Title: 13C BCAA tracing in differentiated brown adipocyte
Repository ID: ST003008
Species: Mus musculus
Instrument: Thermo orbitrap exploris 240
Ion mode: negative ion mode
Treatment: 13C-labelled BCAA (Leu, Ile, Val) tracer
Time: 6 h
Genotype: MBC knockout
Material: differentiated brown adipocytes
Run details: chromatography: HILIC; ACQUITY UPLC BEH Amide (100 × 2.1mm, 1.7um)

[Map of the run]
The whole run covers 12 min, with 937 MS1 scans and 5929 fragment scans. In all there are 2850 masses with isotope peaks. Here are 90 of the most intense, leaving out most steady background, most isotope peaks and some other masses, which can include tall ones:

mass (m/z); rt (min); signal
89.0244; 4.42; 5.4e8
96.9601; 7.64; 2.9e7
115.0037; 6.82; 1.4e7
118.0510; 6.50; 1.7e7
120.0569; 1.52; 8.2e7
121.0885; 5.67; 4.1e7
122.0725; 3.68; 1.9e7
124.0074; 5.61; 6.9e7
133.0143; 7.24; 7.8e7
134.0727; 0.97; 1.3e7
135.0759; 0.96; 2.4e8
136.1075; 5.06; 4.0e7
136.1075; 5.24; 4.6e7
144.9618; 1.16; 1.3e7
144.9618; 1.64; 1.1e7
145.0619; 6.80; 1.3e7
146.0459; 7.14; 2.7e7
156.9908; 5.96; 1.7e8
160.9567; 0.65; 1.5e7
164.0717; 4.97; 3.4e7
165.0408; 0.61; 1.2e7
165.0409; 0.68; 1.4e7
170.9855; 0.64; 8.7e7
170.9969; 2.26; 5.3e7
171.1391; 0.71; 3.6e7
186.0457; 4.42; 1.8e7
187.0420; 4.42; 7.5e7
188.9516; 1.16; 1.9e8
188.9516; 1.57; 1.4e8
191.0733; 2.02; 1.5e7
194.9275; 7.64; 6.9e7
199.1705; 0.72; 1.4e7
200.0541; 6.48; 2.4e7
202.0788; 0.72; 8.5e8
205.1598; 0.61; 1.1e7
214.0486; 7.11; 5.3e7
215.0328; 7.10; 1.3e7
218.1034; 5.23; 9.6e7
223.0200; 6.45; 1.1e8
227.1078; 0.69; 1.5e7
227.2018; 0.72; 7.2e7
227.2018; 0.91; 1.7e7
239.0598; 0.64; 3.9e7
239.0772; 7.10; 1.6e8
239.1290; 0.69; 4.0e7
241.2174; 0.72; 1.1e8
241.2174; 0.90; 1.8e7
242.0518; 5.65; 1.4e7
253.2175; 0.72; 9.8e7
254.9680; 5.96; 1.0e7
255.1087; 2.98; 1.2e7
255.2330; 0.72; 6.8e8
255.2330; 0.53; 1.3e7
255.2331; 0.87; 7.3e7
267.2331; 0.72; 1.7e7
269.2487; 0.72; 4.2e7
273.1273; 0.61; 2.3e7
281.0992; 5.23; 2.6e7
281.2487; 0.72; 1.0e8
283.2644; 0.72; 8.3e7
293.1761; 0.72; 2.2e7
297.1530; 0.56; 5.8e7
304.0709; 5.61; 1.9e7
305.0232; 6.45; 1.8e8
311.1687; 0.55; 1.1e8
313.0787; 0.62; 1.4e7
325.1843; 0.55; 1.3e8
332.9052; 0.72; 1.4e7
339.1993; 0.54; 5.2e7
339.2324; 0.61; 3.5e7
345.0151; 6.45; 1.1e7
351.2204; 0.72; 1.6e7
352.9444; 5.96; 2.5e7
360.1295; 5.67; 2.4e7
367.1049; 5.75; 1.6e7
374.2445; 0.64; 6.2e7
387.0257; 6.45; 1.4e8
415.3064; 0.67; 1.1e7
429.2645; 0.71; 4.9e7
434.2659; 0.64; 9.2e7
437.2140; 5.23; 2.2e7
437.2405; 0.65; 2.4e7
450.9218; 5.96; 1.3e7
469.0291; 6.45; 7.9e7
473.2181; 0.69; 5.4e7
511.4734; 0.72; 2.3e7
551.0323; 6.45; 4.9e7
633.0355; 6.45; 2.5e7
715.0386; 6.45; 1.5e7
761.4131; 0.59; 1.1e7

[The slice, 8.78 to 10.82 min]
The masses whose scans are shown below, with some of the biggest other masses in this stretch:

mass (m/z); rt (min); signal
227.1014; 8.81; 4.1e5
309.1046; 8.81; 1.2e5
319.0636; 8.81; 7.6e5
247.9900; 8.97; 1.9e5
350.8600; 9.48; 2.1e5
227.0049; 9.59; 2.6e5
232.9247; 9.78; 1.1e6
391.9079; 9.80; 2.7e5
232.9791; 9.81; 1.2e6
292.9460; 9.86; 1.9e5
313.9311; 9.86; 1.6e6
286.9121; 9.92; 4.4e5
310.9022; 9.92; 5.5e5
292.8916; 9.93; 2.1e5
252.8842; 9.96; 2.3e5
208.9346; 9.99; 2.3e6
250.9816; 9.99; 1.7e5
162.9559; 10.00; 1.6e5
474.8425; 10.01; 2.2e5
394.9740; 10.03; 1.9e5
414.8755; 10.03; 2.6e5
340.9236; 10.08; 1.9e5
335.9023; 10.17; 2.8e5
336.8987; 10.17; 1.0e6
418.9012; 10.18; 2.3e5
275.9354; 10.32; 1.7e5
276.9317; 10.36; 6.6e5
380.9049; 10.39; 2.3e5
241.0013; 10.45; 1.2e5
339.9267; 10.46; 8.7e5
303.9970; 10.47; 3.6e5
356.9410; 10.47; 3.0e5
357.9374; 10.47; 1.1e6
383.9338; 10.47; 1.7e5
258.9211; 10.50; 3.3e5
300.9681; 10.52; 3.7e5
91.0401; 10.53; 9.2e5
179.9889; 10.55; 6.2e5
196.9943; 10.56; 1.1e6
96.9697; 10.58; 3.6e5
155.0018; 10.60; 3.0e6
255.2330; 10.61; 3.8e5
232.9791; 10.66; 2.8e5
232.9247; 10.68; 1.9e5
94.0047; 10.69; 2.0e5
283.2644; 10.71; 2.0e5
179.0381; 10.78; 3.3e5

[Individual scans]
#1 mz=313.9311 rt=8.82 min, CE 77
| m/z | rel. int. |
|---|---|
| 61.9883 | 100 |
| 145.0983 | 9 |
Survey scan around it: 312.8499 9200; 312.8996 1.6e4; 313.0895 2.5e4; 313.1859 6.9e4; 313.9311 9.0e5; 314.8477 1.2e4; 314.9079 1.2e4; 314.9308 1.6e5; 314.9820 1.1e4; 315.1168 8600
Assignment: Reads as inorganic or metal-containing ion. A better scan would help confirm this.

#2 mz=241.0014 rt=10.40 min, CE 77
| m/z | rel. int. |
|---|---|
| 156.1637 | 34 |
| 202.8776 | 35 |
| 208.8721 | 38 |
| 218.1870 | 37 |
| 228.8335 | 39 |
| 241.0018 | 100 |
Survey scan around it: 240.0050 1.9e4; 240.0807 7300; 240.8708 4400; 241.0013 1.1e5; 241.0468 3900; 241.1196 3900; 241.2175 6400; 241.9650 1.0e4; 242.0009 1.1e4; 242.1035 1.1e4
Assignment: Reads as inorganic or metal-containing ion.

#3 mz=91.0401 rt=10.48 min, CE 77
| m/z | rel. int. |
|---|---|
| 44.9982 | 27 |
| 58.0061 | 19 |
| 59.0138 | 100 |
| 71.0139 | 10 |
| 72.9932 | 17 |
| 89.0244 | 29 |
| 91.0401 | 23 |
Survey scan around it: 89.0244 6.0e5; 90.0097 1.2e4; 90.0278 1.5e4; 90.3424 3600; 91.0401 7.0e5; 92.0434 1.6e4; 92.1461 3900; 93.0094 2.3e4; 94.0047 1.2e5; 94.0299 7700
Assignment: Tentatively Glycerol, OCC(O)CO (C3H8O3, [M-H]-). Likely class: Organooxygen compounds.
Fragment ions: 91.0401 C3H7O3- precursor | 59.0138 C2H3O2- (loss of CH4O) | 44.9982 CHO2- (loss of C2H6O)
Structure candidates for C3H8O3 [M-H]-, most likely first: Glycerol, OCC(O)CO (0.67) | something else (0.33)

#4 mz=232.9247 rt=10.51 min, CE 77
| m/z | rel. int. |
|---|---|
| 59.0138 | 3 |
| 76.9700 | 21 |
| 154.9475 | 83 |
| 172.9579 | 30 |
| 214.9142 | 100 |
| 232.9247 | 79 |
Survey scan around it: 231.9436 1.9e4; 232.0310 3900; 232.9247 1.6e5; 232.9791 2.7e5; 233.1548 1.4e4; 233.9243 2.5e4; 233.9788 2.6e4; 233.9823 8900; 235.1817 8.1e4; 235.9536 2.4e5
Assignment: Reads as inorganic or metal-containing ion. The spectrum may be mixed.

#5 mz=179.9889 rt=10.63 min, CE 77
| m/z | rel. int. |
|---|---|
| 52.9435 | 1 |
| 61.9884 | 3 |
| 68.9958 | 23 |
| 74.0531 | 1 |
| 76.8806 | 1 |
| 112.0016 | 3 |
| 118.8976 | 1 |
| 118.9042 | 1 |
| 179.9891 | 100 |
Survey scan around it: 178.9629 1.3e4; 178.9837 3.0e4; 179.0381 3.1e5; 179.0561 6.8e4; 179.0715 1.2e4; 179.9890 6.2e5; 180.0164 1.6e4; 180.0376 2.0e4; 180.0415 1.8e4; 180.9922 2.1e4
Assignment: Best ion formula, uncertain: C3F6NO-. A better scan would help confirm this.
Fragment ions: 179.9891 C3F6NO- precursor | 68.9958 CF3- (loss of C2F3NO)

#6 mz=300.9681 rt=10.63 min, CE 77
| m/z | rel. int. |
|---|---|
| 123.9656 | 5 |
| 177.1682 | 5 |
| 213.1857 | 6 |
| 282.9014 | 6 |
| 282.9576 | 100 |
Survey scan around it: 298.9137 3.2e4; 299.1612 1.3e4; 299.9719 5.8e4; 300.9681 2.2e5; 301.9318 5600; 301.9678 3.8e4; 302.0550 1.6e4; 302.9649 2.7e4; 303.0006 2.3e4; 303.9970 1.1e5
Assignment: Reads as inorganic or metal-containing ion. A better scan would help confirm this.

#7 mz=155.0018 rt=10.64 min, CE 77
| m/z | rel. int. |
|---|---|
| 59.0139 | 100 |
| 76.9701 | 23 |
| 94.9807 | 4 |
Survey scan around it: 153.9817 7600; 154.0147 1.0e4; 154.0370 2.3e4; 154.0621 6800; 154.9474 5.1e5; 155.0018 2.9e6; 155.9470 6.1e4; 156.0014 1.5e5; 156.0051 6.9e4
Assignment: Best ion formula, uncertain: C3H7O5S-. The call may need more than this one scan.
Fragment ions: 94.9807 CH3O3S- (loss of C2H4O2) | 76.9701 CHO2S- (loss of C2H6O3) | 59.0139 C2H3O2- (loss of CH4O3S)
Structure candidates for C3H8O5S [M-H]-, most likely first: LLQ, O=S(=O)(O)CC(O)CO (0.45) | 2,2-dihydroxypropane-1-sulfonic acid, CC(O)(O)CS(=O)(=O)O (0.03) | something else (0.52)

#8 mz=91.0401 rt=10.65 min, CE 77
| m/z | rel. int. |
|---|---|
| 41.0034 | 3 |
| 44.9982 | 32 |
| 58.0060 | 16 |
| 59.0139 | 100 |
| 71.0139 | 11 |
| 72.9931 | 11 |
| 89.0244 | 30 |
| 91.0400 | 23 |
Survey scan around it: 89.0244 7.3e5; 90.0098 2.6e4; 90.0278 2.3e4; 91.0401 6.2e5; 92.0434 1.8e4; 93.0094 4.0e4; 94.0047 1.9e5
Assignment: Tentatively Glycerol, OCC(O)CO (C3H8O3, [M-H]-). Likely class: Organooxygen compounds.
Fragment ions: 91.0400 C3H7O3- precursor | 59.0139 C2H3O2- (loss of CH4O) | 44.9982 CHO2- (loss of C2H6O)
Structure candidates for C3H8O3 [M-H]-, most likely first: Glycerol, OCC(O)CO (0.67) | something else (0.33)

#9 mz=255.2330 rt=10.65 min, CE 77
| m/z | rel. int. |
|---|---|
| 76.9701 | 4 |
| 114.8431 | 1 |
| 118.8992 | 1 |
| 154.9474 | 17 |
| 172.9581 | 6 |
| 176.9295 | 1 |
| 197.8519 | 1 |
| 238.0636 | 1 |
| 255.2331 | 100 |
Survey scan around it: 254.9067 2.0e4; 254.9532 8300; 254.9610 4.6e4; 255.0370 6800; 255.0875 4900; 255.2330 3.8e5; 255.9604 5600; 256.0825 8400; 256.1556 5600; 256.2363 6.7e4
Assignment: Ion formula C16H31O2-; adduct and structure open.

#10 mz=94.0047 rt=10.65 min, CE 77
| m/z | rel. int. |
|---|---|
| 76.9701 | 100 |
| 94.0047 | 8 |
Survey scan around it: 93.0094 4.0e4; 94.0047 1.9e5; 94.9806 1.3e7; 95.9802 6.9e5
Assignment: Reads as inorganic or metal-containing ion.

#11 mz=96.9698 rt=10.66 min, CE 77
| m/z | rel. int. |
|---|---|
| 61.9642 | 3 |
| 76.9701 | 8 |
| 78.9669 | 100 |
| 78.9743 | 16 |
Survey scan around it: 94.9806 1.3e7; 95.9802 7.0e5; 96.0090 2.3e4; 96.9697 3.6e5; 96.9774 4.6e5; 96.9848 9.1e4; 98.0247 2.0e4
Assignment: Reads as inorganic or metal-containing ion. The spectrum may be mixed.

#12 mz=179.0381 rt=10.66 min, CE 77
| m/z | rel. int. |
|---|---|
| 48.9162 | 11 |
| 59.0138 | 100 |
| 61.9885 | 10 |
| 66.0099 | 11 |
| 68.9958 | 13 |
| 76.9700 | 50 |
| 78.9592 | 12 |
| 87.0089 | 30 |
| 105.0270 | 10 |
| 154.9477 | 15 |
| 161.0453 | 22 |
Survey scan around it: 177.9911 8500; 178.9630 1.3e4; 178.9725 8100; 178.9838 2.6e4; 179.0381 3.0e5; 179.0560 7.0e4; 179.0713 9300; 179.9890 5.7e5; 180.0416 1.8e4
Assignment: Ranked ion formulas (unconfirmed): C6H11O4S-, score 0.76. Top candidate: [M-H]- of C6H12O4S. If C6H11O4S-: assigned ions: 87.0089 C3H3O3-, 76.9700 CHO2S-, 59.0138 C2H3O2-. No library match.

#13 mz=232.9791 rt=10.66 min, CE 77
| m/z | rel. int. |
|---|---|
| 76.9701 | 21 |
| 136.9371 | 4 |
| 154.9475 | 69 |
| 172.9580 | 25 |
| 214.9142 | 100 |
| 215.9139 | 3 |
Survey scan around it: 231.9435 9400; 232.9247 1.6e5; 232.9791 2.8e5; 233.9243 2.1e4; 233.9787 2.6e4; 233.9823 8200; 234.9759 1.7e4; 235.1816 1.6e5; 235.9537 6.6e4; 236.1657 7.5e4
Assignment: Reads as inorganic or metal-containing ion.

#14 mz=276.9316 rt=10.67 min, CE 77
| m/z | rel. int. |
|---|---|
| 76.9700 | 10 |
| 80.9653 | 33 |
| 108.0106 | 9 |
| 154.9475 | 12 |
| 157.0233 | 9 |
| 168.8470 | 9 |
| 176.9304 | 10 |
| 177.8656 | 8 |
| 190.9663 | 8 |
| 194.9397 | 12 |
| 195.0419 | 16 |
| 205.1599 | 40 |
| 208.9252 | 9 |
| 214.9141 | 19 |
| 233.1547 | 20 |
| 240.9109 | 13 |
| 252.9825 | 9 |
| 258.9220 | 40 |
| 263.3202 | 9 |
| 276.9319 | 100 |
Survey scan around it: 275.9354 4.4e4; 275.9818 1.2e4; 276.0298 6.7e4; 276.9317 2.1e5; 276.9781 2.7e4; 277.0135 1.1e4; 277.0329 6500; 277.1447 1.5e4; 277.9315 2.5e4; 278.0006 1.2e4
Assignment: Reads as inorganic or metal-containing ion.

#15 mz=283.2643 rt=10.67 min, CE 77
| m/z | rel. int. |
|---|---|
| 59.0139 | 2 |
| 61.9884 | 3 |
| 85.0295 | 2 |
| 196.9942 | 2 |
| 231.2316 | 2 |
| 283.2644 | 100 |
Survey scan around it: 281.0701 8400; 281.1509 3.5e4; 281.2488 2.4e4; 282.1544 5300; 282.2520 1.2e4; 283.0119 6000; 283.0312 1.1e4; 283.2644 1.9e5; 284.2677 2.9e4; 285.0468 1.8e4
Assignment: Ion formula C18H35O2-; adduct and structure open.

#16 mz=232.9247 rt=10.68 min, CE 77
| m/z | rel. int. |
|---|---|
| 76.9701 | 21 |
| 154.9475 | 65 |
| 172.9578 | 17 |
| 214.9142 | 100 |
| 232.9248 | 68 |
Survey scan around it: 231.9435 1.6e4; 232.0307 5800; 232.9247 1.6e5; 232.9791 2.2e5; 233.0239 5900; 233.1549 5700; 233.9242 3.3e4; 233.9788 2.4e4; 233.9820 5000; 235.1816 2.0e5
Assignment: Reads as inorganic or metal-containing ion. The spectrum may be mixed.

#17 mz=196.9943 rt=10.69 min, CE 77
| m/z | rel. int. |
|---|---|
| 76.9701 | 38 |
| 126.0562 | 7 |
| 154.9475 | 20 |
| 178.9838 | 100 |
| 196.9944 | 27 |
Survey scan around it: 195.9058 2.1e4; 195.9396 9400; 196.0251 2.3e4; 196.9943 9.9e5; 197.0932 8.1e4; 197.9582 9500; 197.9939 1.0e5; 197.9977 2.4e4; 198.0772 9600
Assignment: Reads as inorganic or metal-containing ion.

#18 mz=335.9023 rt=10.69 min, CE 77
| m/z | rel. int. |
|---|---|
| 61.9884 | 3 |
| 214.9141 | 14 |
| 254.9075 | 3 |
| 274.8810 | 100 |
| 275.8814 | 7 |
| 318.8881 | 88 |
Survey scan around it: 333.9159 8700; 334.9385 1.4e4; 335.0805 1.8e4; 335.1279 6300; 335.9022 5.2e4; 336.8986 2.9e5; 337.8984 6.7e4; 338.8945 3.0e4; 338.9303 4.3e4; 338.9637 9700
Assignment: Reads as inorganic or metal-containing ion.

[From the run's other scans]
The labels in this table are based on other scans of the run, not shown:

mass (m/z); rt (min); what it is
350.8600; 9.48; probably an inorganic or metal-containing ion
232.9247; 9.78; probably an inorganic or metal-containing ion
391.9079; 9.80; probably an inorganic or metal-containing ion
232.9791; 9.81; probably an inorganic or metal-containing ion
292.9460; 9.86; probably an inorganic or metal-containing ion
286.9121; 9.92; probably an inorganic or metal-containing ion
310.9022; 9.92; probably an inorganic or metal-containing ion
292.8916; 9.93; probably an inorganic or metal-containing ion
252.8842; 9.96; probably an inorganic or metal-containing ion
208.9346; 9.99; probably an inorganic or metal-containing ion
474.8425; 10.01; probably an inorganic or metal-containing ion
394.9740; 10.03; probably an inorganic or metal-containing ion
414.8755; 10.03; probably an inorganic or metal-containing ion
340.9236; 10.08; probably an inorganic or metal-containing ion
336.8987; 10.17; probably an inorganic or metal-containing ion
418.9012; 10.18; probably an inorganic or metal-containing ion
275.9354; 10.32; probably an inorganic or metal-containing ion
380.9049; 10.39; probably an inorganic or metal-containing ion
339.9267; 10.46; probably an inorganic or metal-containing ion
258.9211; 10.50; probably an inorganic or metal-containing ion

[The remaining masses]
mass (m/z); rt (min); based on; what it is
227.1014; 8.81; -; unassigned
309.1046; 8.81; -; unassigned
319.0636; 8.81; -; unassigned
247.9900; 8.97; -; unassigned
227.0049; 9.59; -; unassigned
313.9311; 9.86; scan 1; probably an inorganic or metal-containing ion
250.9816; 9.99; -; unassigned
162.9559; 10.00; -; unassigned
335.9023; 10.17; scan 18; probably an inorganic or metal-containing ion
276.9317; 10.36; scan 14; probably an inorganic or metal-containing ion
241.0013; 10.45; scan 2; probably an inorganic or metal-containing ion
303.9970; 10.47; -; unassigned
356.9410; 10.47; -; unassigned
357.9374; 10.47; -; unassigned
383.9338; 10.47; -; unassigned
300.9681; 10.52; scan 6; probably an inorganic or metal-containing ion
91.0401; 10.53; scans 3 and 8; tentatively Glycerol, C3H8O3 [M-H]-
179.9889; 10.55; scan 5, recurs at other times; tentatively C3F6NO- (perhaps background, or a peak's tail)
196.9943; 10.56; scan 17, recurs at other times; probably an inorganic or metal-containing ion (perhaps background, or a peak's tail)
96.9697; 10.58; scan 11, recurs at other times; probably an inorganic or metal-containing ion (perhaps background, or a peak's tail)
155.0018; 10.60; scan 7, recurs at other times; tentatively C3H7O5S- (perhaps background, or a peak's tail)
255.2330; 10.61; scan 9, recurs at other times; probably C16H31O2- (perhaps background, or a peak's tail)
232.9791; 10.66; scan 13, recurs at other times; probably an inorganic or metal-containing ion (perhaps background, or a peak's tail)
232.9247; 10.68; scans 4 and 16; probably an inorganic or metal-containing ion
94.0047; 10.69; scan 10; probably an inorganic or metal-containing ion
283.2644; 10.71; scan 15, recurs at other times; probably C18H35O2- (perhaps background, or a peak's tail)
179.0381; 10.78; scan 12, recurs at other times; unassigned (perhaps background, or a peak's tail)